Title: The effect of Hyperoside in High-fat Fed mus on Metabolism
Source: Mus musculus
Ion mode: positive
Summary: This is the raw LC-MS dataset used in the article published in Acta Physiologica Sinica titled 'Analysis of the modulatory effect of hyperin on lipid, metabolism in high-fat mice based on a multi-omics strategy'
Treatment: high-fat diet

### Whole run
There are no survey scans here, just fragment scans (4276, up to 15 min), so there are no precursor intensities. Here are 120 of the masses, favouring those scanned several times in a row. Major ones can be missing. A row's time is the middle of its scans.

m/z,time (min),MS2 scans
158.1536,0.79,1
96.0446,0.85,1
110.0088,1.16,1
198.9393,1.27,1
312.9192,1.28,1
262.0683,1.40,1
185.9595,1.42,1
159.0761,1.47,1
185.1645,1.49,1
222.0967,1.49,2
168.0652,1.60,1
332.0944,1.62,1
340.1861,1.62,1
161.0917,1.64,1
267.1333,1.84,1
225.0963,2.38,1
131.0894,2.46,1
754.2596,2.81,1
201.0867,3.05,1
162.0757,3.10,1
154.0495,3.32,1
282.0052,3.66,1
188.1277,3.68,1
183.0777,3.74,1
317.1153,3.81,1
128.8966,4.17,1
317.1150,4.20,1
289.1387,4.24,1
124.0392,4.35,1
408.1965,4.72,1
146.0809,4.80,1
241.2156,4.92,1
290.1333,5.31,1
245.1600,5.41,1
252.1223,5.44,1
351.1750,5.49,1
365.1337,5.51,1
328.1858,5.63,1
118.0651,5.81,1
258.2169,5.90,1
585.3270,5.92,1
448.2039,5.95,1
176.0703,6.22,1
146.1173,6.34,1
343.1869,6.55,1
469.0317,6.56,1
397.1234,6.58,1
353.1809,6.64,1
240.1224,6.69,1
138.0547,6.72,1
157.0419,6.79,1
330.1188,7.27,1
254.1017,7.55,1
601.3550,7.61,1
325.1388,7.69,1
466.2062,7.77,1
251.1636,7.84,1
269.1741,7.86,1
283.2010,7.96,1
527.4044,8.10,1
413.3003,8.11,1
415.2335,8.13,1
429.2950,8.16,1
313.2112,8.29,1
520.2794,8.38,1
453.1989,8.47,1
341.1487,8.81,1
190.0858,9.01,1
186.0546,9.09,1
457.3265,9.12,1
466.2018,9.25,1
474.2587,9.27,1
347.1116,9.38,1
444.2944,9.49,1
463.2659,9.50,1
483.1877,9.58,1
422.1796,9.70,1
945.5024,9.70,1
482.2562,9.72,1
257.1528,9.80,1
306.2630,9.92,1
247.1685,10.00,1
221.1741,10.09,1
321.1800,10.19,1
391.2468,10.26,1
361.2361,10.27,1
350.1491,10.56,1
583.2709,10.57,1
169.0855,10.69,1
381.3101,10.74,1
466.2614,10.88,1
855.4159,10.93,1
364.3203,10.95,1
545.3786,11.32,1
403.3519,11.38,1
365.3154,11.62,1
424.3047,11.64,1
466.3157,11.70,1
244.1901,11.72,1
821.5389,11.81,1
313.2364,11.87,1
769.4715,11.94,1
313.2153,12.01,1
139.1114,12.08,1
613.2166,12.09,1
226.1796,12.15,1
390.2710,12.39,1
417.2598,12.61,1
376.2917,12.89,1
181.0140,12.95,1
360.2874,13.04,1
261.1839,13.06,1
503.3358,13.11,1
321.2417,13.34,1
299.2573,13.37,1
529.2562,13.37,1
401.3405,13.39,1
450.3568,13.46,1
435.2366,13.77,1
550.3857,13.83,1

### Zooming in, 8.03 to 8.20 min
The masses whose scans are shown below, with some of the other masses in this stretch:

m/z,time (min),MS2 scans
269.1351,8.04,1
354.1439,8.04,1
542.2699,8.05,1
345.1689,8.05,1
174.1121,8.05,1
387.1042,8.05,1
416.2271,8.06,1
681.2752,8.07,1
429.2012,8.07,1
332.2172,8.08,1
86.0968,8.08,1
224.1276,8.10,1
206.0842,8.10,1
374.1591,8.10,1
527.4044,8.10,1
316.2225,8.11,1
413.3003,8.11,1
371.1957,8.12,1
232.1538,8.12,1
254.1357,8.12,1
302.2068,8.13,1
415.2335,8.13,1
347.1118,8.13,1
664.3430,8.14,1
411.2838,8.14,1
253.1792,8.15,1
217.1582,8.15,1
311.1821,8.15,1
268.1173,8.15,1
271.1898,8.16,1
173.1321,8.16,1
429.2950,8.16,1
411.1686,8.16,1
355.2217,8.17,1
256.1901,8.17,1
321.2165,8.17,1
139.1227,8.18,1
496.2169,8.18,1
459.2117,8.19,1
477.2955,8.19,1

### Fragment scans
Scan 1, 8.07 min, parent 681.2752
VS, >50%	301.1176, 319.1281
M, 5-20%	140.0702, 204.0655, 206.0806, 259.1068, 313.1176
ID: Small ions: 140.0702 C7H10NO2+. Tentative formulas, best first: C34H41N4O11+ 0.09. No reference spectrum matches.

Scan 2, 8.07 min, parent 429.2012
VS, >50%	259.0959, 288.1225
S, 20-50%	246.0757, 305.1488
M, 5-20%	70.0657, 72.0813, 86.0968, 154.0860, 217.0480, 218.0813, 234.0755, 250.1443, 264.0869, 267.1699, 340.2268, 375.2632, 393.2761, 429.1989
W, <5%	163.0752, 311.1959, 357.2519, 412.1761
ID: Ion formula probably C23H29N2O6+. Estimated probability 0.78.
Peak formulas, by exact mass:
- 70.0657 C4H8N+
- 72.0813 C4H10N+
- 86.0968 C5H12N+
- 154.0860 C8H12NO2+
- 218.0813 C12H12NO3+
- 234.0755 C12H12NO4+ (C11H17NO2 lost)
- 246.0757 C13H12NO4+ (C10H17NO2 lost)
- 250.1443 C14H20NO3+ (C9H9NO3 lost)
- 259.0959 C15H15O4+ (C8H14N2O2 lost)
- 264.0869 C13H14NO5+ (C10H15NO lost)
- 267.1699 C14H23N2O3+ (C9H6O3 lost)
- 288.1225 C16H18NO4+ (C7H11NO2 lost)
- 305.1488 C16H21N2O4+ (C7H8O2 lost)
- 412.1761 C23H26NO6+ (NH3 lost)
- 429.1989 C23H29N2O6+ precursor

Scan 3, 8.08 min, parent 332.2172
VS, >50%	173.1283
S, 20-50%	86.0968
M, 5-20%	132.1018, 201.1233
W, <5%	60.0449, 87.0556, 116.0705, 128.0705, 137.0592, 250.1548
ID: C15H30N3O5+; most likely C15H29N3O5 as [M+H]+. No structure assigned. Estimated probability 0.97. Class: Carboxylic acids and derivatives.
Peak formulas, by exact mass:
- 60.0449 C2H6NO+
- 86.0968 C5H12N+
- 116.0705 C5H10NO2+
- 132.1018 C6H14NO2+
- 173.1283 C8H17N2O2+ (C7H13NO3 lost)
- 201.1233 C9H17N2O3+ (C6H13NO2 lost)
Possible structures for C15H29N3O5 [M+H]+ (probability):
- Ser-Ile-Ile, CCC(C)C(NC(=O)C(NC(=O)C(N)CO)C(C)CC)C(=O)O: 0.16
- Ser-Ile-Leu, CCC(C)C(NC(=O)C(N)CO)C(=O)NC(CC(C)C)C(=O)O: 0.10
- Ser-Leu-Leu, CC(C)CC(NC(=O)C(CC(C)C)NC(=O)C(N)CO)C(=O)O: 0.04
- Ser-Leu-Ile, CCC(C)C(NC(=O)C(CC(C)C)NC(=O)C(N)CO)C(=O)O: 0.04
- something else: 0.66

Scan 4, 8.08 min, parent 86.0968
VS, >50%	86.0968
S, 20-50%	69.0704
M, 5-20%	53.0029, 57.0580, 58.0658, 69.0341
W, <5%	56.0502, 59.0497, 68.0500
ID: Mass differences fit NH3 to 69.0704, C2H4 to 58.0658. Formula: undetermined. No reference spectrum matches.

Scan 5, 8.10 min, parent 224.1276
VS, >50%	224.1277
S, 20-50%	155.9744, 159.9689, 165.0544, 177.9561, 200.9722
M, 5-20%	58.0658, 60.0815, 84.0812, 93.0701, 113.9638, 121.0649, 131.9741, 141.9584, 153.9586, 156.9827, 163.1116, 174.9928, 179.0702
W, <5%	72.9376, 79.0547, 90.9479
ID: Ion formula probably C12H18NO3+.

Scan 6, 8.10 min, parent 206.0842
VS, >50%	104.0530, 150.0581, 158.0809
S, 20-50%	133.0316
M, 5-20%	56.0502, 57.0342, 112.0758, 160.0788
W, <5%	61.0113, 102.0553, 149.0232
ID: [M+H]+ of C8H15NO3S; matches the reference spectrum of CCC(=O)NC(CCSC)C(=O)O. A positional isomer or stereoisomer could give the same spectrum.
Peak formulas, by exact mass:
- 56.0502 C3H6N+ (C5H10O3S lost)
- 57.0342 C3H5O+ (C5H11NO2S lost)
- 61.0113 C2H5S+ (C6H11NO3 lost)
- 102.0553 C4H8NO2+ (C4H8OS lost)
- 104.0530 C4H10NS+ (C4H6O3 lost)
- 112.0758 C6H10NO+ (C2H6O2S lost)
- 133.0316 C5H9O2S+ (piece *C(CCSC)C(=O)O)
- 150.0581 C5H12NO2S+ (piece *NC(CCSC)C(=O)O)
- 158.0809 C7H12NO3+ (CH4S lost)
- 160.0788 C7H14NOS+ (CH2O2 lost)

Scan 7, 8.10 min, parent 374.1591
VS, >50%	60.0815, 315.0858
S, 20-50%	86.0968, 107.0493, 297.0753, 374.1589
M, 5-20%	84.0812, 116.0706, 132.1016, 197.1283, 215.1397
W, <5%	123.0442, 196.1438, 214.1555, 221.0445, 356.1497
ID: C20H24NO6+; most likely C20H23NO6 as [M+H]+. No structure assigned. Estimated probability 0.71.
Peak formulas, by exact mass:
- 60.0815 C3H10N+
- 84.0812 C5H10N+
- 86.0968 C5H12N+
- 107.0493 C7H7O+
- 116.0706 C5H10NO2+
- 123.0442 C7H7O2+
- 132.1016 C6H14NO2+
- 221.0445 C11H9O5+ (C9H15NO lost)
- 297.0753 C17H13O5+
- 315.0858 C17H15O6+ (C3H9N lost)
- 356.1497 C20H22NO5+ (H2O lost)
- 374.1589 C20H24NO6+ precursor

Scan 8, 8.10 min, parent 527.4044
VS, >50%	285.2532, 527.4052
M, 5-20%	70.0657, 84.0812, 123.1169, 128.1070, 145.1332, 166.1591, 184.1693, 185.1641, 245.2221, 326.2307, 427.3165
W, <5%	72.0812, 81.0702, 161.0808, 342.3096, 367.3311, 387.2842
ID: C29H55N2O6+; most likely C29H54N2O6 as [M+H]+. No structure assigned. Estimated probability 0.73.
Peak formulas, by exact mass:
- 70.0657 C4H8N+
- 72.0812 C4H10N+
- 84.0812 C5H10N+
- 123.1169 C9H15+
- 128.1070 C7H14NO+
- 145.1332 C7H17N2O+
- 166.1591 C11H20N+
- 184.1693 C11H22NO+
- 185.1641 C10H21N2O+
- 245.2221 C13H29N2O2+
- 285.2532 C16H33N2O2+
- 367.3311 C22H43N2O2+ (C7H12O4 lost)
- 387.2842 C20H39N2O5+ (C9H16O lost)
- 427.3165 C23H43N2O5+ (C6H12O lost)
- 527.4052 C29H55N2O6+ precursor

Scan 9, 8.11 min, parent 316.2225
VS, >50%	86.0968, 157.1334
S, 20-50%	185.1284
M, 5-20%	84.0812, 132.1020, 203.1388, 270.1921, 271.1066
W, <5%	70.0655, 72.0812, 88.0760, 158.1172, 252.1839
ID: C15H30N3O4+; most likely C15H29N3O4 as [M+H]+. No structure assigned. Estimated probability 0.97.
Peak formulas, by exact mass:
- 70.0655 C4H8N+
- 72.0812 C4H10N+
- 84.0812 C5H10N+
- 86.0968 C5H12N+
- 132.1020 C6H14NO2+ (C9H16N2O2 lost)
- 157.1334 C8H17N2O+ (C7H13NO3 lost)
- 158.1172 C8H16NO2+ (C7H14N2O2 lost)
- 185.1284 C9H17N2O2+ (C6H13NO2 lost)
- 203.1388 C9H19N2O3+ (C6H11NO lost)
Possible structures for C15H29N3O4 [M+H]+ (probability):
- Ala-Ile-Ile, CCC(C)C(NC(=O)C(NC(=O)C(C)N)C(C)CC)C(=O)O: 0.08
- Ala-Ile-Leu, CCC(C)C(NC(=O)C(C)N)C(=O)NC(CC(C)C)C(=O)O: 0.06
- Ala-Leu-Ile, CCC(C)C(NC(=O)C(CC(C)C)NC(=O)C(C)N)C(=O)O: 0.05
- Ala-Leu-Leu, CC(C)CC(NC(=O)C(CC(C)C)NC(=O)C(C)N)C(=O)O: 0.03
- something else: 0.78

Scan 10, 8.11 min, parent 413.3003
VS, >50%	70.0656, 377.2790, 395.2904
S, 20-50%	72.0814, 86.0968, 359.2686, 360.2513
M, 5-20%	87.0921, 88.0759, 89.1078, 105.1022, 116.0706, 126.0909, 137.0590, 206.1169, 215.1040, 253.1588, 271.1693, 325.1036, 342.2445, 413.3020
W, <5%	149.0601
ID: C22H41N2O5+; most likely C22H40N2O5 as [M+H]+. No structure assigned. Estimated probability 0.89.
Peak formulas, by exact mass:
- 70.0656 C4H8N+
- 72.0814 C4H10N+
- 86.0968 C5H12N+
- 87.0921 C4H11N2+
- 88.0759 C4H10NO+
- 89.1078 C4H13N2+
- 105.1022 C4H13N2O+
- 116.0706 C5H10NO2+
- 126.0909 C7H12NO+
- 137.0590 C8H9O2+
- 149.0601 C9H9O2+
- 206.1169 C12H16NO2+
- 359.2686 C22H35N2O2+ (3 H2O lost)
- 377.2790 C22H37N2O3+ (2 H2O lost)
- 395.2904 C22H39N2O4+ (H2O lost)
- 413.3020 C22H41N2O5+ precursor

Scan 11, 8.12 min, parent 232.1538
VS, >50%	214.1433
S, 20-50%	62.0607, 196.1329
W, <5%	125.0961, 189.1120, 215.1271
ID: Ion formula C11H22NO4+; adduct and structure open. Estimated probability 1.00. Class: Hydroxy acids and derivatives.
Peak formulas, by exact mass:
- 62.0607 C2H8NO+ (C9H14O3 lost)
- 125.0961 C8H13O+ (C3H9NO3 lost)
- 196.1329 C11H18NO2+ (2 H2O lost)
- 214.1433 C11H20NO3+ (H2O lost)

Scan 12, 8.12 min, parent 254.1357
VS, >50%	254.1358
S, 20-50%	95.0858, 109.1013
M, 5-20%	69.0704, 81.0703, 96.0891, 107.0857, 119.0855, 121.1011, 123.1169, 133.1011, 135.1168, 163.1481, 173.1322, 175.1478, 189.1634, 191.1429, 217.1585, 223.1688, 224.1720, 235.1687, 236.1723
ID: C11H21NNaO4+; most likely C11H21NO4 as [M+Na]+. No structure assigned. This ion alone may not settle the call. Estimated probability 0.93.
Peak formulas, by exact mass:
- 69.0704 C5H9+ (C6H12NNaO4 lost)
- 81.0703 C6H9+ (C5H12NNaO4 lost)
- 95.0858 C7H11+ (C4H10NNaO4 lost)
- 107.0857 C8H11+
- 109.1013 C8H13+ (C3H8NNaO4 lost)
- 119.0855 C9H11+
- 121.1011 C9H13+
- 123.1169 C9H15+ (C2H6NNaO4 lost)
- 133.1011 C10H13+
- 135.1168 C10H15+
- 254.1358 C11H21NNaO4+ precursor

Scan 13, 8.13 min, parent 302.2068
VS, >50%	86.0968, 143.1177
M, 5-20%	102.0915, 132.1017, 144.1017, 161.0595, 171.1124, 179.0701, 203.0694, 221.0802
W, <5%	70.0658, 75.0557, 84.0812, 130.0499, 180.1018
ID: C14H28N3O4+; most likely C14H27N3O4 as [M+H]+. No structure assigned. Estimated probability 0.94.
Peak formulas, by exact mass:
- 75.0557 C2H7N2O+
- 86.0968 C5H12N+
- 102.0915 C5H12NO+
- 132.1017 C6H14NO2+ (C8H14N2O2 lost)
- 143.1177 C7H15N2O+ (C7H13NO3 lost)
- 144.1017 C7H14NO2+ (C7H14N2O2 lost)
- 161.0595 C10H9O2+
- 171.1124 C8H15N2O2+ (C6H13NO2 lost)
Possible structures for C14H27N3O4 [M+H]+ (probability):
- Gly-Ile-Ile, CCC(C)C(NC(=O)C(NC(=O)CN)C(C)CC)C(=O)O: 0.07
- Gly-Leu-Ile, CCC(C)C(NC(=O)C(CC(C)C)NC(=O)CN)C(=O)O: 0.04
- Gly-Ile-Leu, CCC(C)C(NC(=O)CN)C(=O)NC(CC(C)C)C(=O)O: 0.03
- something else: 0.86

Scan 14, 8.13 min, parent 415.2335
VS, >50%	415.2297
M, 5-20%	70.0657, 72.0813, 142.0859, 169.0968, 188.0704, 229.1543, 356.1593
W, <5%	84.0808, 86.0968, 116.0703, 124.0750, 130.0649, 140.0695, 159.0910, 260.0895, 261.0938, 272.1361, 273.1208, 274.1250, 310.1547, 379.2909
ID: Small ions: 169.0968 C8H13N2O2+, 142.0859 C7H12NO2+, 130.0649 C9H8N+, 116.0703 C5H10NO2+, 86.0968 C5H12N+, 84.0808 C5H10N+. Commonly read as 130.0649 (indole methylene), 86.0968 (leucine or isoleucine immonium), though other structures fit. Formula: undetermined. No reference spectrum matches.

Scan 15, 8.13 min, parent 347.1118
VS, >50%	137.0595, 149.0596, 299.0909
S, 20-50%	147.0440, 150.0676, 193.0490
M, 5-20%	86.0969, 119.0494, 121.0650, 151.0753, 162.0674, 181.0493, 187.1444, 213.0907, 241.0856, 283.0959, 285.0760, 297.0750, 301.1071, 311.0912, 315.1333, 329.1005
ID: Level 4: C18H18O7 | [M+H]+.
Peak formulas, by exact mass:
- 119.0494 C8H7O+
- 121.0650 C8H9O+
- 137.0595 C8H9O2+
- 147.0440 C9H7O2+
- 149.0596 C9H9O2+ (C9H10O5 lost)
- 150.0676 C9H10O2+•
- 151.0753 C9H11O2+ (C9H8O5 lost)
- 162.0674 C10H10O2+•
- 181.0493 C9H9O4+ (C9H10O3 lost)
- 193.0490 C10H9O4+ (C8H10O3 lost)
- 213.0907 C14H13O2+ (C4H6O5 lost)
- 241.0856 C15H13O3+ (C3H6O4 lost)
- 283.0959 C17H15O4+ (CH2O2 + H2O lost)
- 285.0760 C16H13O5+ (C2H6O2 lost)
- 297.0750 C17H13O5+
- 299.0909 C17H15O5+ (CH4O2 lost)
- 301.1071 C17H17O5+ (CH2O2 lost)
- 311.0912 C18H15O5+ (2 H2O lost)

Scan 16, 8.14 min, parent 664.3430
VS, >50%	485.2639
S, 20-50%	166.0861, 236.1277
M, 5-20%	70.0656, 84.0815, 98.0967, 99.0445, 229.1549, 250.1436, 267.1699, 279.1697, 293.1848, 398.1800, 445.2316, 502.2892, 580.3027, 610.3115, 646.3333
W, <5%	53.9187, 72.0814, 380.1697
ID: Mass differences fit 3 H2O to 610.3115. Small ions: 99.0445 C5H7O2+, 98.0967 C6H12N+. Tentative formulas, best first: C33H50N3O11+ 0.19. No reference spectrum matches.

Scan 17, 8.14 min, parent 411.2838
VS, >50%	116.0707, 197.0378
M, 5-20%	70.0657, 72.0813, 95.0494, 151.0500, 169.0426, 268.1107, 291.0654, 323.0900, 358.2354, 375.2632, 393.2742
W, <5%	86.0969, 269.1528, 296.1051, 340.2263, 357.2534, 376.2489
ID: Ion formula probably C22H39N2O5+. Estimated probability 0.63.
Peak formulas, by exact mass:
- 70.0657 C4H8N+
- 72.0813 C4H10N+
- 86.0969 C5H12N+
- 95.0494 C6H7O+
- 116.0707 C5H10NO2+
- 151.0500 C7H7N2O2+
- 340.2263 C22H30NO2+
- 375.2632 C22H35N2O3+ (2 H2O lost)
- 393.2742 C22H37N2O4+ (H2O lost)

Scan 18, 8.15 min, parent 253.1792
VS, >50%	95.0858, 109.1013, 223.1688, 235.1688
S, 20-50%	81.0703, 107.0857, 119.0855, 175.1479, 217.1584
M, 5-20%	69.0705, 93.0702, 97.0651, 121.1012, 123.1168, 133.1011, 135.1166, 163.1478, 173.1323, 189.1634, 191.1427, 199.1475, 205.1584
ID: C15H25O3+; most likely C15H24O3 as [M+H]+. No structure assigned. Estimated probability 0.88.
Peak formulas, by exact mass:
- 69.0705 C5H9+ (C10H16O3 lost)
- 81.0703 C6H9+ (C9H16O3 lost)
- 93.0702 C7H9+ (C8H16O3 lost)
- 95.0858 C7H11+ (C8H14O3 lost)
- 97.0651 C6H9O+ (C9H16O2 lost)
- 107.0857 C8H11+ (C7H14O3 lost)
- 109.1013 C8H13+ (C7H12O3 lost)
- 119.0855 C9H11+ (C6H14O3 lost)
- 121.1012 C9H13+ (C6H12O3 lost)
- 123.1168 C9H15+ (C6H10O3 lost)
- 133.1011 C10H13+ (C5H12O3 lost)
- 135.1166 C10H15+ (C5H10O3 lost)
- 163.1478 C12H19+ (C3H6O3 lost)
- 173.1323 C13H17+
- 175.1479 C13H19+ (C2H6O3 lost)
- 189.1634 C14H21+ (CH2O2 + H2O lost)
- 191.1427 C13H19O+ (C2H6O2 lost)
- 199.1475 C15H19+ (3 H2O lost)
- 205.1584 C14H21O+ (CH4O2 lost)
- 217.1584 C15H21O+ (2 H2O lost)
- 223.1688 C14H23O2+ (CH2O lost)
- 235.1688 C15H23O2+ (H2O lost)

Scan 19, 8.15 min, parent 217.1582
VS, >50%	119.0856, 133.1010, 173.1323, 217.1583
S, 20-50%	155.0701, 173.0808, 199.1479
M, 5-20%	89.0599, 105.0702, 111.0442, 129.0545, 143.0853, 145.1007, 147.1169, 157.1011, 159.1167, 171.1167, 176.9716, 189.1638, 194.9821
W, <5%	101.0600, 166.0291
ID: Elutes with scan 18, and together they fit one molecule, C15H24O3, as [M+H]+ there and [M+H-2H2O]+ here. So this ion is probably C15H21O+.
Peak formulas, by exact mass:
- 105.0702 C8H9+ (C7H12O lost)
- 119.0856 C9H11+ (C6H10O lost)
- 133.1010 C10H13+ (C5H8O lost)
- 143.0853 C11H11+ (C4H10O lost)
- 145.1007 C11H13+ (C4H8O lost)
- 147.1169 C11H15+ (C4H6O lost)
- 157.1011 C12H13+ (C3H8O lost)
- 159.1167 C12H15+ (C3H6O lost)
- 171.1167 C13H15+ (C2H6O lost)
- 173.1323 C13H17+ (C2H4O lost)
- 189.1638 C14H21+ (CO lost)
- 199.1479 C15H19+ (H2O lost)
- 217.1583 C15H21O+ precursor

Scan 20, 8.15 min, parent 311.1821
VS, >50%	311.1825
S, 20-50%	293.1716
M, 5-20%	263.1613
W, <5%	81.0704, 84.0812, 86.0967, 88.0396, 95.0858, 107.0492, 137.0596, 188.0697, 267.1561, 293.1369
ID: Ion formula probably C15H28NaO5+. Estimated probability 0.78.
Peak formulas, by exact mass:
- 81.0704 C6H9+
- 95.0858 C7H11+
- 107.0492 C7H7O+
- 137.0596 C8H9O2+
- 263.1613 C14H24NaO3+ (CH4O2 lost)
- 267.1561 C13H24NaO4+ (C2H4O lost)
- 293.1716 C15H26NaO4+ (H2O lost)
- 311.1825 C15H28NaO5+ precursor

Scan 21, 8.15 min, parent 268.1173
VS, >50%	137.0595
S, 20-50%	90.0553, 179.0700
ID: C13H18NO5+; most likely C13H17NO5 as [M+H]+. No structure assigned. Estimated probability 0.96. Class: Carboxylic acids and derivatives.
Peak formulas, by exact mass:
- 90.0553 C3H8NO2+ (C10H10O3 lost)
- 137.0595 C8H9O2+ (C5H9NO3 lost)
- 179.0700 C10H11O3+ (C3H7NO2 lost)
Possible structures for C13H17NO5 [M+H]+ (probability):
- COc1cc(CCC(=O)NC(C)C(=O)O)ccc1O (in silico): 0.16
- something else: 0.84

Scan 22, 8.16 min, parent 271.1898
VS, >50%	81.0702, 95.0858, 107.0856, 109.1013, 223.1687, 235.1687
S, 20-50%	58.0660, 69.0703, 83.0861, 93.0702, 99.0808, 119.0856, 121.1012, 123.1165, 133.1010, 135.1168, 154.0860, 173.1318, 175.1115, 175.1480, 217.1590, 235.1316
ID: Mass differences fit 2 H2O to 235.1687, 3 H2O to 217.1590. Small ions: 135.1168 C10H15+, 123.1165 C9H15+, 121.1012 C9H13+, 109.1013 C8H13+, 107.0856 C8H11+, 99.0808 C6H11O+, 95.0858 C7H11+, 93.0702 C7H9+, 81.0702 C6H9+, 69.0703 C5H9+. Formula: undetermined. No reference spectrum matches.

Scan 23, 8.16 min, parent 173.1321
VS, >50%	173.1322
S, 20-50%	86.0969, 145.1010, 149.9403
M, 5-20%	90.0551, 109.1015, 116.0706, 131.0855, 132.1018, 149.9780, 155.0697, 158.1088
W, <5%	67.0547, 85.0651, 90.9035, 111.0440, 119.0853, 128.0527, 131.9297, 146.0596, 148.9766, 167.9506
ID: Mass differences fit C2H4 to 145.1010, C3H6 to 131.0855. Small ions: 145.1010 C11H13+, 131.0855 C10H11+, 119.0853 C9H11+, 109.1015 C8H13+. Formula: undetermined. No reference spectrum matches.

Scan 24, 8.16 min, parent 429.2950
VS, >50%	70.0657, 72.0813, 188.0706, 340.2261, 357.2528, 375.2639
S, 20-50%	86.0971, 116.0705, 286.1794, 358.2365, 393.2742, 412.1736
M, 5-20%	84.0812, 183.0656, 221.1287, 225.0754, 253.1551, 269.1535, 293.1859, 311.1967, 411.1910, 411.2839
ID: C22H41N2O6+; most likely C22H40N2O6 as [M+H]+. No structure assigned. Estimated probability 0.87.
Peak formulas, by exact mass:
- 70.0657 C4H8N+
- 72.0813 C4H10N+
- 84.0812 C5H10N+
- 86.0971 C5H12N+
- 116.0705 C5H10NO2+
- 183.0656 C9H11O4+
- 188.0706 C11H10NO2+
- 221.1287 C12H17N2O2+
- 225.0754 C11H13O5+
- 253.1551 C13H21N2O3+ (C9H20O3 lost)
- 311.1967 C16H27N2O4+ (C6H14O2 lost)
- 340.2261 C22H30NO2+
- 357.2528 C22H33N2O2+
- 375.2639 C22H35N2O3+ (3 H2O lost)
- 393.2742 C22H37N2O4+ (2 H2O lost)

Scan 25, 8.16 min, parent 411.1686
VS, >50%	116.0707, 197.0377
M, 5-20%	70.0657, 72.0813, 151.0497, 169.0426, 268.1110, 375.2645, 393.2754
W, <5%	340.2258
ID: Small ions: 151.0497 C7H7N2O2+, 116.0707 C5H10NO2+. Tentative formulas, best first: C18H27N4O5S+ 0.17. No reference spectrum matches.

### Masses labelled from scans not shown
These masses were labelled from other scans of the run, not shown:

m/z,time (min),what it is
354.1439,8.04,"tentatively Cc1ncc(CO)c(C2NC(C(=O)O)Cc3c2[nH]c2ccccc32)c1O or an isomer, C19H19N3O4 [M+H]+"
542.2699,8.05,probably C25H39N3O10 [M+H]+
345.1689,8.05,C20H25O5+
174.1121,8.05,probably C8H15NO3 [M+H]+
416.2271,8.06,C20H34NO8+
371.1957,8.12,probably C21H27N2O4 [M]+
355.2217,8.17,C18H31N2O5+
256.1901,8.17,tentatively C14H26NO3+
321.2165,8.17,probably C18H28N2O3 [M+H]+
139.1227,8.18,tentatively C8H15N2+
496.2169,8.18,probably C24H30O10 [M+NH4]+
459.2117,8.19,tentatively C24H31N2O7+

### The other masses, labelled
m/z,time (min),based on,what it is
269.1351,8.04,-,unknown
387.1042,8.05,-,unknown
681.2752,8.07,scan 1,unknown
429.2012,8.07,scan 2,tentatively C23H29N2O6+
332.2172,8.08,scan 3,probably C15H29N3O5 [M+H]+
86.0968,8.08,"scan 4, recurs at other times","unknown (perhaps background, or a peak's tail)"
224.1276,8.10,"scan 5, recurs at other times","tentatively C12H18NO3+ (perhaps background, or a peak's tail)"
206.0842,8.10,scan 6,"putatively CCC(=O)NC(CCSC)C(=O)O, C8H15NO3S [M+H]+"
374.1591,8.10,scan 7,probably C20H23NO6 [M+H]+
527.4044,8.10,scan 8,probably C29H54N2O6 [M+H]+
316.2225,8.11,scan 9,probably C15H29N3O4 [M+H]+
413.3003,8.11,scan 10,probably C22H40N2O5 [M+H]+
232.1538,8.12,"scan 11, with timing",probably [M+H]+ of the molecule that gives 254.1357 (C11H21NO4)
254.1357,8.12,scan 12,probably C11H21NO4 [M+Na]+
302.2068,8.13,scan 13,probably C14H27N3O4 [M+H]+
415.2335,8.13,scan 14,unknown
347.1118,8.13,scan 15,probably C18H18O7 [M+H]+
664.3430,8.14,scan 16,unknown
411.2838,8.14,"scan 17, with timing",probably [M+H-H2O]+ of the molecule that gives 429.2950 (C22H40N2O6)
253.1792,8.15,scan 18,probably C15H24O3 [M+H]+
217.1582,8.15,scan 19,C15H21O+
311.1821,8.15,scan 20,tentatively C15H28NaO5+
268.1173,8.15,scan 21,probably C13H17NO5 [M+H]+
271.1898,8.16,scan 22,unknown
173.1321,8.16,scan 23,unknown
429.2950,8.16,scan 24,probably C22H40N2O6 [M+H]+
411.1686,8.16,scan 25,unknown
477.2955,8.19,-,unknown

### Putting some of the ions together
- At 8.12 min, 2 masses probably come from one molecule, C11H21NO4: 254.1357 [M+Na]+ and 232.1538 [M+H]+.
- At 8.16 min, 2 masses probably come from one molecule, C22H40N2O6: 429.2950 [M+H]+ and 411.2838 [M+H-H2O]+.